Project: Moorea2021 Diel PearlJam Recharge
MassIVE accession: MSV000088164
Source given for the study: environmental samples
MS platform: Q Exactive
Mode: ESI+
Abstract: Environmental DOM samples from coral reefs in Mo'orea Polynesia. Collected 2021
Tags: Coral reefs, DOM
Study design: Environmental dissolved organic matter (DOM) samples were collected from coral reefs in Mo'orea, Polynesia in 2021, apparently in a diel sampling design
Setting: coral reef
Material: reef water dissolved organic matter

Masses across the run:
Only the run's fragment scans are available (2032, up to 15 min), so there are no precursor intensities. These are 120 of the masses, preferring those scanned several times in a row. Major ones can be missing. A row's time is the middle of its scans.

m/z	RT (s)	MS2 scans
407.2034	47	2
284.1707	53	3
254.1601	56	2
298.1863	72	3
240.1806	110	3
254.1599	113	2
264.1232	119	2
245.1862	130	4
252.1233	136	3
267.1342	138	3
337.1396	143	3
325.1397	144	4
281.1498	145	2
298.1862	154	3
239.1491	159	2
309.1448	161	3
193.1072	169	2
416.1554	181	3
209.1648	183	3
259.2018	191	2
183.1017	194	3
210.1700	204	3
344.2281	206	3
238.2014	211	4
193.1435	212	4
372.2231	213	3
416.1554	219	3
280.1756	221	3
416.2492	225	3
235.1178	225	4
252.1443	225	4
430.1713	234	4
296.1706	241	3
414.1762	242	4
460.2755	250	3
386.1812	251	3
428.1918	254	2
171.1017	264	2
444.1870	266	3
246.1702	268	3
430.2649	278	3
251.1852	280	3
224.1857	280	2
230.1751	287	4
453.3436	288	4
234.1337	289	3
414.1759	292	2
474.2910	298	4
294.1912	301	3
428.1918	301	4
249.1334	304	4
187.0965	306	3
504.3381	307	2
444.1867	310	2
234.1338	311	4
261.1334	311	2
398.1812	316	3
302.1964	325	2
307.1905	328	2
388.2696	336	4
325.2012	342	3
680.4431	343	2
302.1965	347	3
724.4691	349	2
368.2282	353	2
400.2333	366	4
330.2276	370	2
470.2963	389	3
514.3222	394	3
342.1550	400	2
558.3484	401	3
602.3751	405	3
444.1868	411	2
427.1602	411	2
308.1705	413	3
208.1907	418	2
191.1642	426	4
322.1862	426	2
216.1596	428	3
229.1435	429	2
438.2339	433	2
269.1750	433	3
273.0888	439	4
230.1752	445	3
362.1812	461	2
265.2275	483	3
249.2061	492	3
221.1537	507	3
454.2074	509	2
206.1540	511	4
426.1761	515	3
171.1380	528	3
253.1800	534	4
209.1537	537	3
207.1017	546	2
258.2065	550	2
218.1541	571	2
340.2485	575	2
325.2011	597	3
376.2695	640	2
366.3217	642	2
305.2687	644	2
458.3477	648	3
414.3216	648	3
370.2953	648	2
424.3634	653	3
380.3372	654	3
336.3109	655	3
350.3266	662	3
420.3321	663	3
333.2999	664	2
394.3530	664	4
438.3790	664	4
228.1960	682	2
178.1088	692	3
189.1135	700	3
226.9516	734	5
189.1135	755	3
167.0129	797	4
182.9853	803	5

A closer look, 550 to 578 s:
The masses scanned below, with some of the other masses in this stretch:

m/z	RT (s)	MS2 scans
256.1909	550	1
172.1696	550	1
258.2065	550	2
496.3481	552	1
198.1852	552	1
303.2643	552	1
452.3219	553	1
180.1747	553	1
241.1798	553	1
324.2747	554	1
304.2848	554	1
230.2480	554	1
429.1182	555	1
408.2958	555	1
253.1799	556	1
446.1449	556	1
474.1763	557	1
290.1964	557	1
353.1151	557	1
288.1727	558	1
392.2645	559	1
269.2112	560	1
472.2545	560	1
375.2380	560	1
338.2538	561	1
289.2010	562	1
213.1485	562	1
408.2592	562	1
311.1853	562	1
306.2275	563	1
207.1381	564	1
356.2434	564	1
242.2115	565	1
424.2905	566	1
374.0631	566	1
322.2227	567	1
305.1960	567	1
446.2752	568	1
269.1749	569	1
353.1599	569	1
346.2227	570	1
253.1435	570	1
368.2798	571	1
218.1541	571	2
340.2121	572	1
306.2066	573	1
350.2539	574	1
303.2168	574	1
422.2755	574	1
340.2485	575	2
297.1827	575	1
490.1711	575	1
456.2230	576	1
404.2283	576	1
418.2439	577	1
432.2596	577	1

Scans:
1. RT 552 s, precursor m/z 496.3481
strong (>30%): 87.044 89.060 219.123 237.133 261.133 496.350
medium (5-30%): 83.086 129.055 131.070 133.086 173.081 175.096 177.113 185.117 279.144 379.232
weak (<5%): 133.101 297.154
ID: C24H50NO9+; most likely C24H46O9 as [M+NH4]+. No structure assigned.
Peaks: 83.086: C6H11+ | 87.044: C4H7O2+ | 89.060: C4H9O2+ | 129.055: C6H9O3+ | 131.070: C6H11O3+ | 133.086: C6H13O3+ | 173.081: C8H13O4+ | 175.096: C8H15O4+ | 177.113: C8H17O4+ | 185.117: C10H17O3+ | 219.123: C10H19O5+ | 237.133: C10H21O6+ | 261.133: C12H21O6+ | 279.144: C12H23O7+ | 379.232: C18H35O8+ | 496.350: C24H50NO9+ (precursor)

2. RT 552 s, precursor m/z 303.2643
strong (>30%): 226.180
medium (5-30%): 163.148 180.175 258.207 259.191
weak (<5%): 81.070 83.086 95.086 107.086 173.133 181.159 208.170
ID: Best ion formula, uncertain: C16H35N2O3+.
Peaks: 163.148: C12H19+ | 208.170: C13H22NO+ | 226.180: C13H24NO2+ | 258.207: C14H28NO3+ (loss of C2H7N)

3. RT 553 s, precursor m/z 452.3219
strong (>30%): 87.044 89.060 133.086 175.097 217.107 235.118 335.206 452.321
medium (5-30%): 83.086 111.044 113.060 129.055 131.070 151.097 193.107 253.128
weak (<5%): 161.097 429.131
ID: C22H46NO8+; most likely C22H42O8 as [M+NH4]+. No structure assigned.
Peaks: 83.086: C6H11+ | 87.044: C4H7O2+ | 89.060: C4H9O2+ | 111.044: C6H7O2+ | 113.060: C6H9O2+ | 129.055: C6H9O3+ | 131.070: C6H11O3+ | 133.086: C6H13O3+ | 151.097: C6H15O4+ | 175.097: C8H15O4+ | 193.107: C8H17O5+ | 217.107: C10H17O5+ | 235.118: C10H19O6+ | 253.128: C10H21O7+ | 335.206: C16H31O7+ | 452.321: C22H46NO8+ (precursor)

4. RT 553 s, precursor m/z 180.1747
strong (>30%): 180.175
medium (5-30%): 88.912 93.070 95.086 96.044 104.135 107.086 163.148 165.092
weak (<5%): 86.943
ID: The ion is C12H22N+. May be an in-source fragment.

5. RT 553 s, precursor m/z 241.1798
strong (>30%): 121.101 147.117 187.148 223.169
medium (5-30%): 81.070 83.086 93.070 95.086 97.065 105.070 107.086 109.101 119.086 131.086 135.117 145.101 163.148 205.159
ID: Tentatively the lipid FA 14:2;O (C14H24O3, [M+H]+).
Peaks: 81.070: C6H9+ | 83.086: C6H11+ | 93.070: C7H9+ | 95.086: C7H11+ | 97.065: C6H9O+ | 105.070: C8H9+ | 107.086: C8H11+ | 109.101: C8H13+ | 119.086: C9H11+ | 121.101: C9H13+ | 131.086: C10H11+ | 135.117: C10H15+ | 145.101: C11H13+ | 147.117: C11H15+ | 163.148: C12H19+ (loss of C2H6O3) | 187.148: C14H19+ (loss of 3 H2O) | 205.159: C14H21O+ (loss of 2 H2O) | 223.169: C14H23O2+ (loss of H2O)

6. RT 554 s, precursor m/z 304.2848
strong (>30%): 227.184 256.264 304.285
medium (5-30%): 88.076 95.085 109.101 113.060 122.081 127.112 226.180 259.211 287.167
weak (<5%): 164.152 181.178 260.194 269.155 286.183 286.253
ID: The ion is C17H38NO3+. Likely class: Organonitrogen compounds. A better scan would help confirm this.
Peaks: 88.076: C4H10NO+ | 95.085: C7H11+ | 109.101: C8H13+ | 113.060: C6H9O2+ | 122.081: C4H12NO3+ | 127.112: C8H15O+ | 256.264: C16H34NO+ (loss of CH4O2) | 304.285: C17H38NO3+ (precursor)

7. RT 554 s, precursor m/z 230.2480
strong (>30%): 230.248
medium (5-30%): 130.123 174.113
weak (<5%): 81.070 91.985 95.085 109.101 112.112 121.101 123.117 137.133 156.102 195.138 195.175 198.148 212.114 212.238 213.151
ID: C14H32NO+; most likely C14H31NO as [M+H]+. No structure assigned.
Peaks: 95.085: C7H11+ | 109.101: C8H13+ | 112.112: C7H14N+ | 130.123: C7H16NO+ | 212.238: C14H30N+ (loss of H2O) | 230.248: C14H32NO+ (precursor)

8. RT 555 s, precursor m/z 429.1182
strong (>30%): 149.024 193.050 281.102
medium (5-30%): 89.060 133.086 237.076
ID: Best ion formula, uncertain: C22H21O9+. Likely class: Carboxylic acids and derivatives.
Peaks: 89.060: C4H9O2+ | 133.086: C6H13O3+ | 149.024: C8H5O3+ | 193.050: C10H9O4+ | 237.076: C12H13O5+ | 281.102: C14H17O6+

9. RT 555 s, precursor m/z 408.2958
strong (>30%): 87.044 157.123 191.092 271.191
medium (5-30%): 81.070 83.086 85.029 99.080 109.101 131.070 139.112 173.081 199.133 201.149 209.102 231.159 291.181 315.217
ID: C20H42NO7+; most likely C20H38O7 as [M+NH4]+. No structure assigned.
Peaks: 81.070: C6H9+ | 83.086: C6H11+ | 85.029: C4H5O2+ | 87.044: C4H7O2+ | 99.080: C6H11O+ | 109.101: C8H13+ | 131.070: C6H11O3+ | 139.112: C9H15O+ | 157.123: C9H17O2+ | 173.081: C8H13O4+ | 191.092: C8H15O5+ | 199.133: C11H19O3+ | 201.149: C11H21O3+ | 209.102: C8H17O6+ | 231.159: C12H23O4+ | 291.181: C14H27O6+ | 315.217: C17H31O5+

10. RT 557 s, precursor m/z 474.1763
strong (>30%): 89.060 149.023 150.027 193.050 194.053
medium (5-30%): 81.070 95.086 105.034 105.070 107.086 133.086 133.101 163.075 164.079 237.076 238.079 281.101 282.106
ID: Small ions: 133.101 C10H13+, 133.086 C6H13O3+, 107.086 C8H11+, 105.070 C8H9+, 95.086 C7H11+, 89.060 C4H9O2+, 81.070 C6H9+. Commonly read as 89.060 (polyethylene glycol unit), though other structures fit.

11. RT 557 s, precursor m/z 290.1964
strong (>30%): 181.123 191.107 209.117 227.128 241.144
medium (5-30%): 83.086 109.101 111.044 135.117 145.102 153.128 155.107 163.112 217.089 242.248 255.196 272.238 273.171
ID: The ion is C14H28NO5+.
Peaks: 83.086: C6H11+ | 109.101: C8H13+ | 111.044: C6H7O2+ | 135.117: C10H15+ | 145.102: C11H13+ | 153.128: C10H17O+ | 155.107: C9H15O2+ | 163.112: C11H15O+ | 181.123: C11H17O2+ | 191.107: C12H15O2+ | 209.117: C12H17O3+ | 227.128: C12H19O4+ | 241.144: C13H21O4+ | 273.171: C14H25O5+ (loss of NH3)

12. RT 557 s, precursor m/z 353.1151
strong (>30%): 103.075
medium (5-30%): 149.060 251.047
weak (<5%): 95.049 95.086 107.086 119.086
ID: C17H22O6P+; most likely C17H21O6P as [M+H]+. No structure assigned. Likely class: Organic phosphoric acids and derivatives.
Candidates for C17H21O6P [M+H]+, with the chance of each: COCCOCCOP(=O)(Oc1ccccc1)Oc1ccccc1 (in silico): 18% | something else: 82%
Peaks: 103.075: C5H11O2+ | 149.060: C9H9O2+ | 251.047: C12H12O4P+

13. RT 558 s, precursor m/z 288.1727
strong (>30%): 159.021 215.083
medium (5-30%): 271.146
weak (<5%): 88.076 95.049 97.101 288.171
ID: Tentative formulas, best first: C14H27NO3P+ 0.58; C15H27ClNO2+ 0.14. If right, neutral C14H26NO3P, [M+H]+. Under C14H27NO3P+: assigned ions: 271.146 C14H24O3P+, 215.083 C10H16O3P+, 159.021 C6H8O3P+. Mass differences fit NH3 to 271.146.

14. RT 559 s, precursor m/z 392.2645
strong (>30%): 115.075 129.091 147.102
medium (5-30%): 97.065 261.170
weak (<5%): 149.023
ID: C19H38NO7+; most likely C19H34O7 as [M+NH4]+. No structure assigned.
Peaks: 97.065: C6H9O+ | 115.075: C6H11O2+ | 129.091: C7H13O2+ | 147.102: C7H15O3+ | 261.170: C13H25O5+

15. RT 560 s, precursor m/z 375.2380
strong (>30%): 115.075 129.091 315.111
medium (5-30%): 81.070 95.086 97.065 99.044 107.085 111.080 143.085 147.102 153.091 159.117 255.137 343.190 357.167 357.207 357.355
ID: Comes out with scan 14, and the two masses fit one molecule, C19H34O7, as [M+NH4]+ there and [M+H]+ here. So this ion is probably C19H35O7+.
Peaks: 81.070: C6H9+ | 95.086: C7H11+ | 97.065: C6H9O+ | 99.044: C5H7O2+ | 107.085: C8H11+ | 111.080: C7H11O+ | 115.075: C6H11O2+ | 129.091: C7H13O2+ | 143.085: C11H11+ | 147.102: C7H15O3+ | 153.091: C9H13O2+ | 159.117: C12H15+

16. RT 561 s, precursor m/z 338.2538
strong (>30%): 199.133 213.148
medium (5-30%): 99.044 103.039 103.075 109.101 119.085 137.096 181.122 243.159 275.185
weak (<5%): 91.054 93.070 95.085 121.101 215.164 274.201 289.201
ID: C16H36NO6+; most likely C16H32O6 as [M+NH4]+. No structure assigned. Much of the strong signal is not assigned to this ion.

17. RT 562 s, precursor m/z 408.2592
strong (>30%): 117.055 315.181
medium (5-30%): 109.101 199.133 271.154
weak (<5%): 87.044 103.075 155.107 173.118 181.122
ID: C19H38NO8+; most likely C19H34O8 as [M+NH4]+. No structure assigned.
Peaks: 109.101: C8H13+ | 117.055: C5H9O3+ | 199.133: C11H19O3+ | 315.181: C16H27O6+

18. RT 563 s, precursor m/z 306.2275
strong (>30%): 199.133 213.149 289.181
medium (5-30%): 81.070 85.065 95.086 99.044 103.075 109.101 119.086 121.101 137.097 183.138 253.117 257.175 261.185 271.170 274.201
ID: The ion is C15H32NO5+. Another ion of the same compound would help confirm this.
Peaks: 81.070: C6H9+ | 85.065: C5H9O+ | 95.086: C7H11+ | 99.044: C5H7O2+ | 103.075: C5H11O2+ | 109.101: C8H13+ | 119.086: C9H11+ | 121.101: C9H13+ | 137.097: C9H13O+ | 213.149: C12H21O3+ | 257.175: C14H25O4+ | 274.201: C14H28NO4+ (loss of CH4O)

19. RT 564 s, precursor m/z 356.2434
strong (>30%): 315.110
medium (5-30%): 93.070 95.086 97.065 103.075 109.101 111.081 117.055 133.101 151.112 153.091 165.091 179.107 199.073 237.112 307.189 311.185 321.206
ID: C19H34NO5+; most likely C19H30O5 as [M+NH4]+. No structure assigned. Much of the strong signal is not assigned to this ion.

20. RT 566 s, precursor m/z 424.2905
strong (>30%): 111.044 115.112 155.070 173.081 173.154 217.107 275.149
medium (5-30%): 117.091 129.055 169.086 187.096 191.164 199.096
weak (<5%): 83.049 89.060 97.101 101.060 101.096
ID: C20H42NO8+; most likely C20H38O8 as [M+NH4]+. No structure assigned.
Peaks: 83.049: C5H7O+ | 89.060: C4H9O2+ | 101.060: C5H9O2+ | 111.044: C6H7O2+ | 115.112: C7H15O+ | 117.091: C6H13O2+ | 129.055: C6H9O3+ | 155.070: C8H11O3+ | 169.086: C9H13O3+ | 173.081: C8H13O4+ | 173.154: C10H21O2+ | 187.096: C9H15O4+ | 191.164: C10H23O3+ | 199.096: C10H15O4+ | 217.107: C10H17O5+

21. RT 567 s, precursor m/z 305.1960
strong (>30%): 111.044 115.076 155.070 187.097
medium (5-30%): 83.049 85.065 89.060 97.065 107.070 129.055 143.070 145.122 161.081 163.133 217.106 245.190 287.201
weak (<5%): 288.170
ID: C15H29O6+; most likely C15H28O6 as [M+H]+. No structure assigned. Likely class: Fatty Acyls.
Peaks: 83.049: C5H7O+ | 85.065: C5H9O+ | 89.060: C4H9O2+ | 97.065: C6H9O+ | 107.070: C4H11O3+ | 111.044: C6H7O2+ | 115.076: C6H11O2+ | 129.055: C6H9O3+ | 143.070: C7H11O3+ | 145.122: C8H17O2+ | 155.070: C8H11O3+ | 161.081: C7H13O4+ | 163.133: C8H19O3+ | 187.097: C9H15O4+

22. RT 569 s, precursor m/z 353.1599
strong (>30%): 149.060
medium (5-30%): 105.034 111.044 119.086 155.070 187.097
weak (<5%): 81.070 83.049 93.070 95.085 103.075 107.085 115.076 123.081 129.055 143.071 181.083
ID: C18H25O7+; most likely C18H24O7 as [M+H]+. No structure assigned. Likely class: Benzene and substituted derivatives.
Peaks: 105.034: C7H5O+ | 111.044: C6H7O2+ | 115.076: C6H11O2+ | 119.086: C9H11+ | 149.060: C9H9O2+ | 155.070: C8H11O3+ | 187.097: C9H15O4+

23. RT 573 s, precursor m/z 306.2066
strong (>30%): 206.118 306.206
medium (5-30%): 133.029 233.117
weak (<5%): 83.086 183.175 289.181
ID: The ion is C18H28NO3+.
Peaks: 83.086: C6H11+ | 133.029: C8H5O2+ | 206.118: C12H16NO2+ | 233.117: C14H17O3+ (loss of C4H11N) | 306.206: C18H28NO3+ (precursor)

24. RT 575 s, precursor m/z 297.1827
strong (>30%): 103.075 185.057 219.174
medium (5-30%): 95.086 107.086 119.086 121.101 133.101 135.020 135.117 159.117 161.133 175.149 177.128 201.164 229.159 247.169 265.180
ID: Small ions: 161.133 C12H17+, 159.117 C12H15+, 135.117 C10H15+, 133.101 C10H13+, 121.101 C9H13+, 119.086 C9H11+, 107.086 C8H11+, 103.075 C5H11O2+, 95.086 C7H11+.

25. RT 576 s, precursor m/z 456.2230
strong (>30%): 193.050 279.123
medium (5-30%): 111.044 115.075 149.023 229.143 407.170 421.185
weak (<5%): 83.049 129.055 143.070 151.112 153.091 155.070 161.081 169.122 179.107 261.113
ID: C22H34NO9+; most likely C22H30O9 as [M+NH4]+. No structure assigned.
Peaks: 111.044: C6H7O2+ | 115.075: C6H11O2+ | 129.055: C6H9O3+ | 143.070: C7H11O3+ | 149.023: C8H5O3+ | 155.070: C8H11O3+ | 193.050: C10H9O4+ | 229.143: C12H21O4+ | 279.123: C15H19O5+ | 407.170: C21H27O8+ | 421.185: C22H29O8+ (loss of H2O + NH3)

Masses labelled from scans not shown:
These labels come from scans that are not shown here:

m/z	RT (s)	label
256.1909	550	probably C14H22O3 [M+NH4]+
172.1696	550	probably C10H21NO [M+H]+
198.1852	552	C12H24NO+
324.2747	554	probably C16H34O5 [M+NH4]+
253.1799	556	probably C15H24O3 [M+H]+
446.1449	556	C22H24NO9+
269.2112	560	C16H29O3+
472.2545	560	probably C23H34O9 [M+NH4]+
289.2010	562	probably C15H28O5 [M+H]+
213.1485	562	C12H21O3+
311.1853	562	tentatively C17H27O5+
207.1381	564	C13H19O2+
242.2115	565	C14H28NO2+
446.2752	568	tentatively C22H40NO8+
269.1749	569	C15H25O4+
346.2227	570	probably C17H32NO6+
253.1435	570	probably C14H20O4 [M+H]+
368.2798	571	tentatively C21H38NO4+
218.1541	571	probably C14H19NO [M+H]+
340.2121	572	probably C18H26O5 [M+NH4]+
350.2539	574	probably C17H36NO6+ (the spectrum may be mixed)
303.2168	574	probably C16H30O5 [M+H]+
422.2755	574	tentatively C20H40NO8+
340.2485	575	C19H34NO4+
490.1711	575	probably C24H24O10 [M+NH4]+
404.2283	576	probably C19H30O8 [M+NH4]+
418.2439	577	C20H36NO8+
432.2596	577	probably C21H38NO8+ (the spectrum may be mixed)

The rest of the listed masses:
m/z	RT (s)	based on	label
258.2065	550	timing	probably [M+NH4]+ of the molecule that gives 241.1798 (tentatively FA 14:2;O)
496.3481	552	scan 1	probably C24H46O9 [M+NH4]+
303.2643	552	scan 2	tentatively C16H35N2O3+
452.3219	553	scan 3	probably C22H42O8 [M+NH4]+
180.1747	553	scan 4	probably C12H22N+
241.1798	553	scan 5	tentatively FA 14:2;O, C14H24O3 [M+H]+
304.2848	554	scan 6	probably C17H38NO3+
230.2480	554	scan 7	probably C14H31NO [M+H]+
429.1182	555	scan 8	tentatively C22H21O9+
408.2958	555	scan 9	probably C20H38O7 [M+NH4]+
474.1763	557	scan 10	unlabelled
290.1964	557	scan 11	C14H28NO5+
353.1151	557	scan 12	probably C17H21O6P [M+H]+
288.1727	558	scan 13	unlabelled
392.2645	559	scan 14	probably C19H34O7 [M+NH4]+
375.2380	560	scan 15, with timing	probably [M+H]+ of the molecule that gives 392.2645 (C19H34O7)
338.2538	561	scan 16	probably C16H32O6 [M+NH4]+ (the spectrum may be mixed)
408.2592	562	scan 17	probably C19H34O8 [M+NH4]+
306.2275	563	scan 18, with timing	probably [M+NH4]+ of the molecule that gives 289.2010 (C15H28O5)
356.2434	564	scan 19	probably C19H30O5 [M+NH4]+ (the spectrum may be mixed)
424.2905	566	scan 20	probably C20H38O8 [M+NH4]+
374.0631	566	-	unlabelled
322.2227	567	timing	probably [M+NH4]+ of the molecule that gives 305.1960 (C15H28O6)
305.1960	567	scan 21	probably C15H28O6 [M+H]+
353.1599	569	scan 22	probably C18H24O7 [M+H]+
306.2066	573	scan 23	C18H28NO3+
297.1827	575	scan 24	unlabelled
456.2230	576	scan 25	probably C22H30O9 [M+NH4]+

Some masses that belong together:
- At 553 s, 2 masses probably come from one molecule, tentatively FA 14:2;O (C14H24O3): 241.1798 [M+H]+ and 258.2065 [M+NH4]+.
- At 559 s, 2 masses probably come from one molecule, C19H34O7: 392.2645 [M+NH4]+ and 375.2380 [M+H]+.
- At 562 s, 2 masses probably come from one molecule, C15H28O5: 289.2010 [M+H]+ and 306.2275 [M+NH4]+.
- At 567 s, 2 masses probably come from one molecule, C15H28O6: 305.1960 [M+H]+ and 322.2227 [M+NH4]+.